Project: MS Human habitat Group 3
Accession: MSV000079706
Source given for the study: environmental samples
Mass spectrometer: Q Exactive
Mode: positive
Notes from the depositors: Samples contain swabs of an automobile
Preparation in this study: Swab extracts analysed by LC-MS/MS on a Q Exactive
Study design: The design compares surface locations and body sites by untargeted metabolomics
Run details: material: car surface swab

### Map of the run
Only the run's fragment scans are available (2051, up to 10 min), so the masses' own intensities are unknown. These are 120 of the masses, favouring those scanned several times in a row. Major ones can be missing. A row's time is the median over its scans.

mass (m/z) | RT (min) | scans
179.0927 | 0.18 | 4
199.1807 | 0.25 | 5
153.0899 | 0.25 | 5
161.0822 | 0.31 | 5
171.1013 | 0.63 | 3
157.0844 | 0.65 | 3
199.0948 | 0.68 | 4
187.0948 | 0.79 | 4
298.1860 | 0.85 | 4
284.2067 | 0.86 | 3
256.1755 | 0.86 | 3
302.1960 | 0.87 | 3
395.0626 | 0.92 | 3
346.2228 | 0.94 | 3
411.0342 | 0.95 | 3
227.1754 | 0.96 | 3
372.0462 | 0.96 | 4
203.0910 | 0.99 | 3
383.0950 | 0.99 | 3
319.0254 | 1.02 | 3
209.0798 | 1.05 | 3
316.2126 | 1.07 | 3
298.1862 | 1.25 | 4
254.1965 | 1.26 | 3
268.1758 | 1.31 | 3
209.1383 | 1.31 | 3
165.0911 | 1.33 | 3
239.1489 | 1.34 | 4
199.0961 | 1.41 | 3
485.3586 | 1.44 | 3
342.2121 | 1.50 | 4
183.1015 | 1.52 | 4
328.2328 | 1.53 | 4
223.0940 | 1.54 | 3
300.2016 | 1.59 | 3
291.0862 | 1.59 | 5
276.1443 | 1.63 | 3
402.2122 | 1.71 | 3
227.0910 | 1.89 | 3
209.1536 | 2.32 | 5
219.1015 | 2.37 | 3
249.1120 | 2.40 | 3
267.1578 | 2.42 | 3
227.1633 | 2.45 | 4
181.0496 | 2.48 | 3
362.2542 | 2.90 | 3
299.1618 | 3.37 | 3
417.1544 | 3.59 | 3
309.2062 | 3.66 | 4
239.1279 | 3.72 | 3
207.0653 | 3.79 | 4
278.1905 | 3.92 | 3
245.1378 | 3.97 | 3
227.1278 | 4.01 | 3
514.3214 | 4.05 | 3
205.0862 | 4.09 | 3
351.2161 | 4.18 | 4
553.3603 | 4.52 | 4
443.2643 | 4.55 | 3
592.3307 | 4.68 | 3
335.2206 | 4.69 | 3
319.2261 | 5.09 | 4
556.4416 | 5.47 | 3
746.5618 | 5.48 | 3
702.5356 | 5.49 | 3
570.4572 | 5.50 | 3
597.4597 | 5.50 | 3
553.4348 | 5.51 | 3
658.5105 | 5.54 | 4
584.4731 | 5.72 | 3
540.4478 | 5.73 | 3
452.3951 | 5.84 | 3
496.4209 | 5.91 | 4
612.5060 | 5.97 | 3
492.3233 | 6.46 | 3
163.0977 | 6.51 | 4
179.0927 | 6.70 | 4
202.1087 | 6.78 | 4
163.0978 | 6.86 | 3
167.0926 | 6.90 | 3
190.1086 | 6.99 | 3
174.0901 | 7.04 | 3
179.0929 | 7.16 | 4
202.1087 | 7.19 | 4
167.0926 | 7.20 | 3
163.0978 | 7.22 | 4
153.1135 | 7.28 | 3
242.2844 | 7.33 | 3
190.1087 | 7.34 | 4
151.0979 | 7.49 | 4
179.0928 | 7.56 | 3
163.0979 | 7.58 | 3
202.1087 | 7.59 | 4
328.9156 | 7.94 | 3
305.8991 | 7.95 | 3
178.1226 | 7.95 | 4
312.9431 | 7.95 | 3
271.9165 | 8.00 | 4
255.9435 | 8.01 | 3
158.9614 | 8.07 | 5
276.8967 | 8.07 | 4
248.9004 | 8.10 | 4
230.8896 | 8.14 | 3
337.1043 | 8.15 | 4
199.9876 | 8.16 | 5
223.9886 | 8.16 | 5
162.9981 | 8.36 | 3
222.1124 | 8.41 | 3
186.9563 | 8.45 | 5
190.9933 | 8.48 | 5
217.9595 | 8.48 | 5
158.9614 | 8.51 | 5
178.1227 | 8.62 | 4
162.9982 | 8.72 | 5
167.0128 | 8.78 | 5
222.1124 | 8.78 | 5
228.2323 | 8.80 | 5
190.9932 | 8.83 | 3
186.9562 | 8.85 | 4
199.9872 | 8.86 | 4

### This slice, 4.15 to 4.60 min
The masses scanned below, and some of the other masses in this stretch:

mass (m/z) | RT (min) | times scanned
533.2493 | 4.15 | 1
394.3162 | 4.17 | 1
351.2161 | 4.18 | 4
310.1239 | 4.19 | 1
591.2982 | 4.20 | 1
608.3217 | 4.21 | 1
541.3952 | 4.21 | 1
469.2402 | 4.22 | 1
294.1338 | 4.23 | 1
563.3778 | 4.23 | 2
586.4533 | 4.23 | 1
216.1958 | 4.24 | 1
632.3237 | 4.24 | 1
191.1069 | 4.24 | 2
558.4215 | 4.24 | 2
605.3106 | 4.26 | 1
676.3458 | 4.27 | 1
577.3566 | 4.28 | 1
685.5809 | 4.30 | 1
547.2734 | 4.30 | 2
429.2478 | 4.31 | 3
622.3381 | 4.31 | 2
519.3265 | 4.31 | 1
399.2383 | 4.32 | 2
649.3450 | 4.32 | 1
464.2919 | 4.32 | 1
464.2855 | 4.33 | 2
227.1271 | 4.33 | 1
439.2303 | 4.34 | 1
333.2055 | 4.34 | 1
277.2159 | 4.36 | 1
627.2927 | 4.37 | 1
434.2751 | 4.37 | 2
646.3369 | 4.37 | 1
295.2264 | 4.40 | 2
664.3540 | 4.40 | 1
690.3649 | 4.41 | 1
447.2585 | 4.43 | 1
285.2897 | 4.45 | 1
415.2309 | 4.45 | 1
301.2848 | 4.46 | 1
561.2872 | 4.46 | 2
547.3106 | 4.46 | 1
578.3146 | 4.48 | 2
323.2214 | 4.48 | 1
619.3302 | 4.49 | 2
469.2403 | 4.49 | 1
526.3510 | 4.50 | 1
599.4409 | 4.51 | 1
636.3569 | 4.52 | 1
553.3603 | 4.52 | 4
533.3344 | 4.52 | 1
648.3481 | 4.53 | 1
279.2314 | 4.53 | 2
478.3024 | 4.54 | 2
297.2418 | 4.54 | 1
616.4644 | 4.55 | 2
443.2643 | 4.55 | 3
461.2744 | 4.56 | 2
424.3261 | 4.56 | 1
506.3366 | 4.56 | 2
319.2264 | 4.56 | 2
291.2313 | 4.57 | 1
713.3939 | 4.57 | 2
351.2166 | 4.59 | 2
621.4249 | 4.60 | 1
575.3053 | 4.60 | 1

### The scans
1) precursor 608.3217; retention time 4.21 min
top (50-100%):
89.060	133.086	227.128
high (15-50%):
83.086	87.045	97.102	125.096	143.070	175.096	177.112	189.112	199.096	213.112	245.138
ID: Low-mass fragments fit 97.102 C7H13+, 89.060 C4H9O2+, 87.045 C4H7O2+, 83.086 C6H11+. Possible markers: 89.060 (polyethylene glycol unit).

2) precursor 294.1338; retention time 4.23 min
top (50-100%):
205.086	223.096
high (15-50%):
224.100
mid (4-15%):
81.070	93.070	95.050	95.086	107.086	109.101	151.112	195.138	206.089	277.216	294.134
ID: Ion formula C15H20NO5+; adduct and structure open. Estimated probability 0.93.
Peaks:
  81.070 C6H9+
  93.070 C7H9+
  95.050 C6H7O+
  95.086 C7H11+
  107.086 C8H11+
  109.101 C8H13+
  151.112 C10H15O+
  195.138 C12H19O2+ loss of C3HNO3
  205.086 C12H13O3+ loss of C3H7NO2
  223.096 C12H15O4+ loss of C3H5NO
  294.134 C15H20NO5+ (precursor)

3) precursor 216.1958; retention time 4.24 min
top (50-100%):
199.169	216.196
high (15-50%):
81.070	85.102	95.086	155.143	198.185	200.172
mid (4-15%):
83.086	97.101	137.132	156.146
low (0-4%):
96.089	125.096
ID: Ion C12H26NO2+, likely [M+H]+ of C12H25NO2; structure open. Estimated probability 0.99. Likely class: Organonitrogen compounds.
Peaks:
  81.070 C6H9+
  83.086 C6H11+
  85.102 C6H13+
  95.086 C7H11+
  97.101 C7H13+
  137.132 C10H17+
  155.143 C10H19O+ loss of C2H7NO
  198.185 C12H24NO+ loss of H2O
  199.169 C12H23O2+ loss of NH3
  216.196 C12H26NO2+ (precursor)
Possible structures for C12H25NO2 [M+H]+ (probability):
  NAE 10:0, CCCCCCCCCC(=O)NCCO, p=0.46
  2-aminoethyl decanoate, CCCCCCCCCC(=O)OCCN, p=0.06
  not listed, p=0.48

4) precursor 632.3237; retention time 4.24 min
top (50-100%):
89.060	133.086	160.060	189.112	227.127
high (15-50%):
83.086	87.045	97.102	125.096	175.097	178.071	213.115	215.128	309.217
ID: Low-mass fragments fit 97.102 C7H13+, 89.060 C4H9O2+, 87.045 C4H7O2+, 83.086 C6H11+. Possible markers: 89.060 (polyethylene glycol unit).

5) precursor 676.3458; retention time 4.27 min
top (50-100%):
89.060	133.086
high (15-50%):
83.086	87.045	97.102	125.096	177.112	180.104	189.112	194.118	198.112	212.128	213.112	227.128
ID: Low-mass fragments fit 97.102 C7H13+, 89.060 C4H9O2+, 87.045 C4H7O2+, 83.086 C6H11+. Possible markers: 89.060 (polyethylene glycol unit).

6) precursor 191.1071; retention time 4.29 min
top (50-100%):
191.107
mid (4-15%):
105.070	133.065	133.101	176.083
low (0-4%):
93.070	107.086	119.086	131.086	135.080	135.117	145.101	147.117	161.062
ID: Ion formula C12H15O2+; adduct and structure open. Estimated probability 1.00.
Peaks:
  93.070 C7H9+ loss of C5H6O2
  105.070 C8H9+ loss of C4H6O2
  107.086 C8H11+ loss of C4H4O2
  119.086 C9H11+ loss of C3H4O2
  131.086 C10H11+ loss of C2H4O2
  133.065 C9H9O+ loss of C3H6O
  135.080 C9H11O+ loss of C3H4O
  135.117 C10H15+ loss of C2O2
  145.101 C11H13+ loss of CH2O2
  147.117 C11H15+ loss of CO2
  176.083 C11H12O2+•
  191.107 C12H15O2+ (precursor)

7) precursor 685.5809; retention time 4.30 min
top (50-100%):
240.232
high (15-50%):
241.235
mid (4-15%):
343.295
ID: Ion formula C38H77N4O6+; adduct and structure open. Estimated probability 0.97.
Peaks:
  240.232 C15H30NO+
  343.295 C19H39N2O3+

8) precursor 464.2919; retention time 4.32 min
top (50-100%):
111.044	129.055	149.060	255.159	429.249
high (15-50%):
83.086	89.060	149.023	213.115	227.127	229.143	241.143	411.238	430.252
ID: Low-mass fragments fit 111.044 C6H7O2+, 89.060 C4H9O2+, 83.086 C6H11+. Possible markers: 89.060 (polyethylene glycol unit).

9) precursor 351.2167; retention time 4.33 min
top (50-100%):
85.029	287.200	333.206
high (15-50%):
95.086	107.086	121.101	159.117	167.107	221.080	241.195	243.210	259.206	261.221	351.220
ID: Ion C20H31O5+, likely [M+H]+ of C20H30O5; structure open. Estimated probability 0.81.
Peaks:
  85.029 C4H5O2+
  95.086 C7H11+
  107.086 C8H11+
  121.101 C9H13+
  159.117 C12H15+
  167.107 C10H15O2+
  221.080 C12H13O4+
  241.195 C18H25+
  243.210 C18H27+
  259.206 C18H27O+ loss of C2H4O4
  261.221 C18H29O+ loss of C2H2O4
  287.200 C19H27O2+ loss of CH2O2 + H2O
  333.206 C20H29O4+ loss of H2O
  351.220 C20H31O5+ (precursor)

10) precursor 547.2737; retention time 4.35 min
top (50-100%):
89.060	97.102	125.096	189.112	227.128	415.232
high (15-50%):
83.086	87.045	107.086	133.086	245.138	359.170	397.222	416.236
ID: Precursor loses C5H8O4 to 415.232. Ranked ion formulas (unconfirmed): C26H43O12+, score 0.70; C30H43O7S+, score 0.11. If right, neutral C26H42O12, [M+H]+. Under C26H43O12+: fragment formulas: 415.232 C21H35O8+, 397.222 C21H33O7+, 359.170 C17H27O8+, 245.138 C12H21O5+, 227.128 C12H19O4+, 189.112 C9H17O4+, 125.096 C8H13O+, 107.086 C8H11+, 97.102 C7H13+, 89.060 C4H9O2+, 87.045 C4H7O2+, 83.086 C6H11+.

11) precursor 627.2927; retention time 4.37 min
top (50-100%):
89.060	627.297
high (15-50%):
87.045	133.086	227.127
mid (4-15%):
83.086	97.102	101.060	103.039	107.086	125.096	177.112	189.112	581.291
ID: Low-mass fragments fit 107.086 C8H11+, 103.039 C4H7O3+, 101.060 C5H9O2+, 97.102 C7H13+, 89.060 C4H9O2+, 87.045 C4H7O2+, 83.086 C6H11+. Possible markers: 89.060 (polyethylene glycol unit). Ranked ion formulas (unconfirmed): C36H44NaO8+, score 0.08.

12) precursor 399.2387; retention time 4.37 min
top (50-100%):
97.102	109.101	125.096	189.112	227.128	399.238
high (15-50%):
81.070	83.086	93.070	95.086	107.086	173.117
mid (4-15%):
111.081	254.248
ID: Ion C21H35O7+, likely [M+H]+ of C21H34O7; structure open. Estimated probability 0.72.
Peaks:
  81.070 C6H9+
  83.086 C6H11+
  93.070 C7H9+
  95.086 C7H11+
  97.102 C7H13+
  107.086 C8H11+
  109.101 C8H13+
  111.081 C7H11O+
  125.096 C8H13O+
  173.117 C9H17O3+
  189.112 C9H17O4+
  227.128 C12H19O4+
  399.238 C21H35O7+ (precursor)

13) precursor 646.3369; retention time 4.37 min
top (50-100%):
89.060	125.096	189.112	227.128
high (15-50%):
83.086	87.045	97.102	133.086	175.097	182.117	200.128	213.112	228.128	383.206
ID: Low-mass fragments fit 97.102 C7H13+, 89.060 C4H9O2+, 87.045 C4H7O2+, 83.086 C6H11+. Possible markers: 89.060 (polyethylene glycol unit). Ranked ion formulas (unconfirmed): C38H48NO8+, score 0.31.

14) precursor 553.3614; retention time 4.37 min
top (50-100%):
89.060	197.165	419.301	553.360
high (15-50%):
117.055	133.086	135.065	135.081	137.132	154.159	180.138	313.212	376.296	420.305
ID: Tentative composition C26H54N2O8P+. This ion alone may not settle the call. Estimated probability 0.67.
Peaks:
  89.060 C4H9O2+
  117.055 C5H9O3+
  135.065 C5H11O4+
  135.081 C9H11O+
  137.132 C10H17+
  154.159 C10H20N+
  180.138 C11H18NO+
  197.165 C11H21N2O+
  313.212 C16H29N2O4+
  553.360 C26H54N2O8P+ (precursor)

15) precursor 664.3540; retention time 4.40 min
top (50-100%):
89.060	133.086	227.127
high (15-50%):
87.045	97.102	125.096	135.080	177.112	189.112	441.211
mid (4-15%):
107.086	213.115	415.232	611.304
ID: Ranked ion formulas (unconfirmed): C31H54NO14+, score 0.73. Under C31H54NO14+: fragment formulas: 611.304 C31H47O12+, 441.211 C22H33O9+, 415.232 C21H35O8+, 227.127 C12H19O4+, 189.112 C9H17O4+, 135.080 C9H11O+, 125.096 C8H13O+, 107.086 C8H11+, 97.102 C7H13+, 89.060 C4H9O2+, 87.045 C4H7O2+.

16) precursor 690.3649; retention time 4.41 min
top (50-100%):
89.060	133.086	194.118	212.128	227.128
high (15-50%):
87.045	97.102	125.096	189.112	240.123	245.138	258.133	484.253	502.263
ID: Low-mass fragments fit 97.102 C7H13+, 89.060 C4H9O2+, 87.045 C4H7O2+. Possible markers: 89.060 (polyethylene glycol unit).

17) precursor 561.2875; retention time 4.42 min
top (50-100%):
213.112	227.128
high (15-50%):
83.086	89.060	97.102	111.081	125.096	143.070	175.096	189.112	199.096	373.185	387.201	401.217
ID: Tentative composition C27H45O12+.
Peaks:
  83.086 C6H11+
  89.060 C4H9O2+
  97.102 C7H13+
  111.081 C7H11O+
  125.096 C8H13O+
  143.070 C7H11O3+
  175.096 C8H15O4+
  189.112 C9H17O4+
  199.096 C10H15O4+
  213.112 C11H17O4+
  227.128 C12H19O4+
  373.185 C18H29O8+
  387.201 C19H31O8+
  401.217 C20H33O8+

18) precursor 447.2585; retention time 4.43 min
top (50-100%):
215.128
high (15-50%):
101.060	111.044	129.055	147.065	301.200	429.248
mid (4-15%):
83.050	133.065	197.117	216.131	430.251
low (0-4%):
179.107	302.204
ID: Ion C22H39O9+, likely [M+H]+ of C22H38O9; structure open. Estimated probability 0.96. Likely class: Carboxylic acids and derivatives.
Peaks:
  83.050 C5H7O+
  101.060 C5H9O2+
  111.044 C6H7O2+
  129.055 C6H9O3+
  133.065 C9H9O+
  147.065 C6H11O4+
  197.117 C11H17O3+
  215.128 C11H19O4+
  301.200 C16H29O5+
  429.248 C22H37O8+ loss of H2O

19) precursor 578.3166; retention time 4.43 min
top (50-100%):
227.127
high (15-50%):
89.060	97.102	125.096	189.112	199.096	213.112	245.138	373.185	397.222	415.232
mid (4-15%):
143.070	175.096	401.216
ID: Tentative composition C27H48NO12+.
Peaks:
  89.060 C4H9O2+
  97.102 C7H13+
  125.096 C8H13O+
  143.070 C7H11O3+
  175.096 C8H15O4+
  189.112 C9H17O4+
  199.096 C10H15O4+
  213.112 C11H17O4+
  227.127 C12H19O4+
  245.138 C12H21O5+
  373.185 C18H29O8+
  397.222 C21H33O7+
  401.216 C20H33O8+
  415.232 C21H35O8+

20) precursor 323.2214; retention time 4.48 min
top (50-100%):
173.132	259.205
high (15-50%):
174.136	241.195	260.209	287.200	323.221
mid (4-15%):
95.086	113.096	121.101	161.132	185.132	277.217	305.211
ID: Ion formula C19H31O4+; adduct and structure open. Estimated probability 0.99.
Peaks:
  95.086 C7H11+
  113.096 C7H13O+
  121.101 C9H13+
  161.132 C12H17+
  173.132 C13H17+
  241.195 C18H25+
  259.205 C18H27O+ loss of CH2O2 + H2O
  277.217 C18H29O2+ loss of CH2O2
  287.200 C19H27O2+ loss of 2 H2O
  305.211 C19H29O3+ loss of H2O
  323.221 C19H31O4+ (precursor)

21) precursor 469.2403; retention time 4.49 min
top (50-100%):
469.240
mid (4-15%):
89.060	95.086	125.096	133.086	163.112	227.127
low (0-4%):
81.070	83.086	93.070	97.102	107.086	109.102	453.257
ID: Appears at about the same time as scan 18, and the two masses fit one molecule, C22H38O9, as [M+H]+ there and [M+Na]+ here. The ion is then C22H38NaO9+.
Peaks:
  81.070 C6H9+
  83.086 C6H11+
  89.060 C4H9O2+
  93.070 C7H9+
  95.086 C7H11+
  97.102 C7H13+
  107.086 C8H11+
  109.102 C8H13+
  125.096 C8H13O+
  163.112 C11H15O+
  227.127 C12H19O4+
  469.240 C22H38NaO9+ (precursor)

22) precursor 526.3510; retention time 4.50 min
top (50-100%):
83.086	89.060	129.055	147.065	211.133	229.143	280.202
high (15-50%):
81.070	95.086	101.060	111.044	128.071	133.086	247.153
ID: Low-mass fragments fit 111.044 C6H7O2+, 101.060 C5H9O2+, 95.086 C7H11+, 89.060 C4H9O2+, 83.086 C6H11+, 81.070 C6H9+. Possible markers: 89.060 (polyethylene glycol unit).

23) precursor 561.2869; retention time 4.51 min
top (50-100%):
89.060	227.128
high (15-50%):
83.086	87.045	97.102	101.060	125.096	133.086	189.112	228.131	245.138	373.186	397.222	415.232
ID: Tentative composition C27H45O12+. A better scan would help confirm this. Estimated probability 0.67.
Peaks:
  83.086 C6H11+
  87.045 C4H7O2+
  89.060 C4H9O2+
  97.102 C7H13+
  101.060 C5H9O2+
  125.096 C8H13O+
  189.112 C9H17O4+
  227.128 C12H19O4+
  245.138 C12H21O5+
  373.186 C18H29O8+
  397.222 C21H33O7+
  415.232 C21H35O8+

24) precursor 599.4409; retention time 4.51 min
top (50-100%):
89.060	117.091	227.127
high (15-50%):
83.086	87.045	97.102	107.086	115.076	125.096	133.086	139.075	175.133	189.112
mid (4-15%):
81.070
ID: [M+H]+ of C30H62O11; a weak lead is PPG (10), CC(O)COC(C)COC(C)COC(C)COC(C)COC(C)COC(C)COC(C)COC(C)COC(C)CO or something close to it. Estimated probability 0.56.
Peaks:
  81.070 C6H9+
  83.086 C6H11+
  87.045 C4H7O2+
  89.060 C4H9O2+
  97.102 C7H13+
  107.086 C8H11+
  115.076 C6H11O2+
  117.091 C6H13O2+
  125.096 C8H13O+
  139.075 C8H11O2+
  175.133 C9H19O3+
  189.112 C9H17O4+
  227.127 C12H19O4+
Possible structures for C30H62O11 [M+H]+ (probability):
  PPG (10), CC(O)COC(C)COC(C)COC(C)COC(C)COC(C)COC(C)COC(C)COC(C)COC(C)CO, p=0.28
  not listed, p=0.72

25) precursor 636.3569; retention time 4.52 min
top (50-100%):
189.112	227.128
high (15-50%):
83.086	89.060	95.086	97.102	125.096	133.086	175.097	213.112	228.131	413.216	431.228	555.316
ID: Tentative composition C30H54NO13+.
Peaks:
  83.086 C6H11+
  89.060 C4H9O2+
  95.086 C7H11+
  97.102 C7H13+
  125.096 C8H13O+
  175.097 C8H15O4+
  189.112 C9H17O4+
  213.112 C11H17O4+
  227.128 C12H19O4+
  413.216 C21H33O8+
  431.228 C21H35O9+
  555.316 C29H47O10+

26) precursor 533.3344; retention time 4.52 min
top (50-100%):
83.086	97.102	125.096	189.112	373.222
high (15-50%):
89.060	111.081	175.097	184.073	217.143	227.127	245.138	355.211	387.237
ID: Low-mass fragments fit 111.081 C7H11O+, 97.102 C7H13+, 89.060 C4H9O2+, 83.086 C6H11+. Possible markers: 89.060 (polyethylene glycol unit). Ranked ion formulas (unconfirmed): C26H50N2O7P+, score 0.12.

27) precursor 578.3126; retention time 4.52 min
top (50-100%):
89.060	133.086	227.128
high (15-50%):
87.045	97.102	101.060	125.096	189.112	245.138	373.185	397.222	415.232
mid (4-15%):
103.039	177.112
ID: Low-mass fragments fit 103.039 C4H7O3+, 101.060 C5H9O2+, 97.102 C7H13+, 89.060 C4H9O2+, 87.045 C4H7O2+. Possible markers: 89.060 (polyethylene glycol unit). Ranked ion formulas (unconfirmed): C34H44NO7+, score 0.24.

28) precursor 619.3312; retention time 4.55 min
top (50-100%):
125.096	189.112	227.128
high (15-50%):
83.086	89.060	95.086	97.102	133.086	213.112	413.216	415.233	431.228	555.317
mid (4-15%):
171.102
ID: Ion C30H51O13+, likely [M+H]+ of C30H50O13; structure open. Estimated probability 0.80.
Peaks:
  83.086 C6H11+
  89.060 C4H9O2+
  95.086 C7H11+
  97.102 C7H13+
  125.096 C8H13O+
  171.102 C9H15O3+
  189.112 C9H17O4+
  213.112 C11H17O4+
  227.128 C12H19O4+
  413.216 C21H33O8+
  415.233 C21H35O8+
  431.228 C21H35O9+
  555.317 C29H47O10+ loss of CH2O2 + H2O

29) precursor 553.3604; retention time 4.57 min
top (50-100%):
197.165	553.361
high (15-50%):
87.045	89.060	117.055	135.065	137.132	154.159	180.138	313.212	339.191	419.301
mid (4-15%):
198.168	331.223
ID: Low-mass fragments fit 154.159 C10H20N+, 137.132 C10H17+, 117.055 C5H9O3+, 89.060 C4H9O2+, 87.045 C4H7O2+. Possible markers: 89.060 (polyethylene glycol unit). Ranked ion formulas (unconfirmed): C28H49N4O7+, score 0.14; C26H54N2O8P+, score 0.09.

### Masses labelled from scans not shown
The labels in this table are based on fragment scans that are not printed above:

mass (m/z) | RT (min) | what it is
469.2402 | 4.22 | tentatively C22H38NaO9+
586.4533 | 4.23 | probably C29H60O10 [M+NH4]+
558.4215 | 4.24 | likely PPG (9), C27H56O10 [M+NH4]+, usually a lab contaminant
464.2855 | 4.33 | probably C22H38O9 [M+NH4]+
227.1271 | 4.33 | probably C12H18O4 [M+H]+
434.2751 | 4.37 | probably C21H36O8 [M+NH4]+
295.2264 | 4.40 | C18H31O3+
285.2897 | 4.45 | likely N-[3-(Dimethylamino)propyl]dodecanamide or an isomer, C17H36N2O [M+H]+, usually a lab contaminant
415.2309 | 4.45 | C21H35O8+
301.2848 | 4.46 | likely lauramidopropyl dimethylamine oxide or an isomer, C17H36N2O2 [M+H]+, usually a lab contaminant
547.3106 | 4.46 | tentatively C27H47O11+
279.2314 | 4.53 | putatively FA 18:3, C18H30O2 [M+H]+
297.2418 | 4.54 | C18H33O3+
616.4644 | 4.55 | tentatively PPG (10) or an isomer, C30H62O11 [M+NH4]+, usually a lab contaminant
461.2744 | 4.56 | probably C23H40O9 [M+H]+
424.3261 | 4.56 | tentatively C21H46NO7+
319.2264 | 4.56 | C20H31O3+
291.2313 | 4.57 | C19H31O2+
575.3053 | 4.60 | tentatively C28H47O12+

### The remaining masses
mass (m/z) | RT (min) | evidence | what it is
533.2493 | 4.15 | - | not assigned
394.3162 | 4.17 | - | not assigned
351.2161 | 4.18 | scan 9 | probably C20H30O5 [M+H]+
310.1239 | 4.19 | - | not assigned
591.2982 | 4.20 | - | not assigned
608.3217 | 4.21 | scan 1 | not assigned
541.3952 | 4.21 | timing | probably [M+H]+ of the molecule that gives 558.4215 (likely PPG (9)), usually a lab contaminant
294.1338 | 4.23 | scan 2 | C15H20NO5+
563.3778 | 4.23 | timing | probably [M+Na]+ of the molecule that gives 558.4215 (likely PPG (9)), usually a lab contaminant
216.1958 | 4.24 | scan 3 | probably C12H25NO2 [M+H]+
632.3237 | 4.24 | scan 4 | not assigned
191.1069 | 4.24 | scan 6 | C12H15O2+
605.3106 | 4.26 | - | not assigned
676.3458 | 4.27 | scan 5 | not assigned
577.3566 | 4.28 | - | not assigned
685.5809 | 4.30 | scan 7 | C38H77N4O6+
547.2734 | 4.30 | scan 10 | not assigned
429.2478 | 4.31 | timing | probably [M+H-H2O]+ of the molecule that gives 464.2855 (C22H38O9)
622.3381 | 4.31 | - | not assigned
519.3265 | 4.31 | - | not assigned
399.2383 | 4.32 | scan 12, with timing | probably [M+H-H2O]+ of the molecule that gives 434.2751 (C21H36O8)
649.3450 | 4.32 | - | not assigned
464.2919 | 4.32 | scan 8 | not assigned
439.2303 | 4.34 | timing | probably [M+Na]+ of the molecule that gives 434.2751 (C21H36O8)
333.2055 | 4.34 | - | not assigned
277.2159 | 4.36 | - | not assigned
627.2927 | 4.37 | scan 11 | not assigned
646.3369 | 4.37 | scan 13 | not assigned
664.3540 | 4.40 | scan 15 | not assigned
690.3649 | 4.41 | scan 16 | not assigned
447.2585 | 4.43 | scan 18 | probably C22H38O9 [M+H]+
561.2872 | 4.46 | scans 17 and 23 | tentatively C27H45O12+
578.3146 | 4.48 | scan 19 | tentatively C27H48NO12+
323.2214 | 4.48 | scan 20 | C19H31O4+
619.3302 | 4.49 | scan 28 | probably C30H50O13 [M+H]+
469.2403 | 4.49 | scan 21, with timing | probably [M+Na]+ of the molecule that gives 447.2585 (C22H38O9)
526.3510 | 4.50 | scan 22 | not assigned
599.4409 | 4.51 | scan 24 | tentatively PPG (10) or an isomer, C30H62O11 [M+H]+, usually a lab contaminant
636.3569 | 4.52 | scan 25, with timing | probably [M+NH4]+ of the molecule that gives 619.3302 (C30H50O13)
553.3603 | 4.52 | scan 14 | tentatively C26H54N2O8P+
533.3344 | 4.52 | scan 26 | not assigned
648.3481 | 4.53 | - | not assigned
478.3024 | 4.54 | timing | probably [M+NH4]+ of the molecule that gives 461.2744 (C23H40O9)
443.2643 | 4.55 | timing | probably [M+H-H2O]+ of the molecule that gives 461.2744 (C23H40O9)
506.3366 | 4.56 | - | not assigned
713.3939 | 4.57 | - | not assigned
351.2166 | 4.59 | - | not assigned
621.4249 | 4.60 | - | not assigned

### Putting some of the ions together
- At 4.24 min, 3 masses probably come from one molecule, likely PPG (9) (C27H56O10), usually a lab contaminant: 558.4215 [M+NH4]+, 541.3952 [M+H]+ and 563.3778 [M+Na]+.
- At 4.33 min, 2 masses probably come from one molecule, C22H38O9: 464.2855 [M+NH4]+ and 429.2478 [M+H-H2O]+.
- At 4.37 min, 3 masses probably come from one molecule, C21H36O8: 434.2751 [M+NH4]+, 439.2303 [M+Na]+ and 399.2383 [M+H-H2O]+.
- At 4.43 min, 2 masses probably come from one molecule, C22H38O9: 447.2585 [M+H]+ and 469.2403 [M+Na]+.
- At 4.49 min, 2 masses probably come from one molecule, C30H50O13: 619.3302 [M+H]+ and 636.3569 [M+NH4]+.
- At 4.56 min, 3 masses probably come from one molecule, C23H40O9: 461.2744 [M+H]+, 478.3024 [M+NH4]+ and 443.2643 [M+H-H2O]+.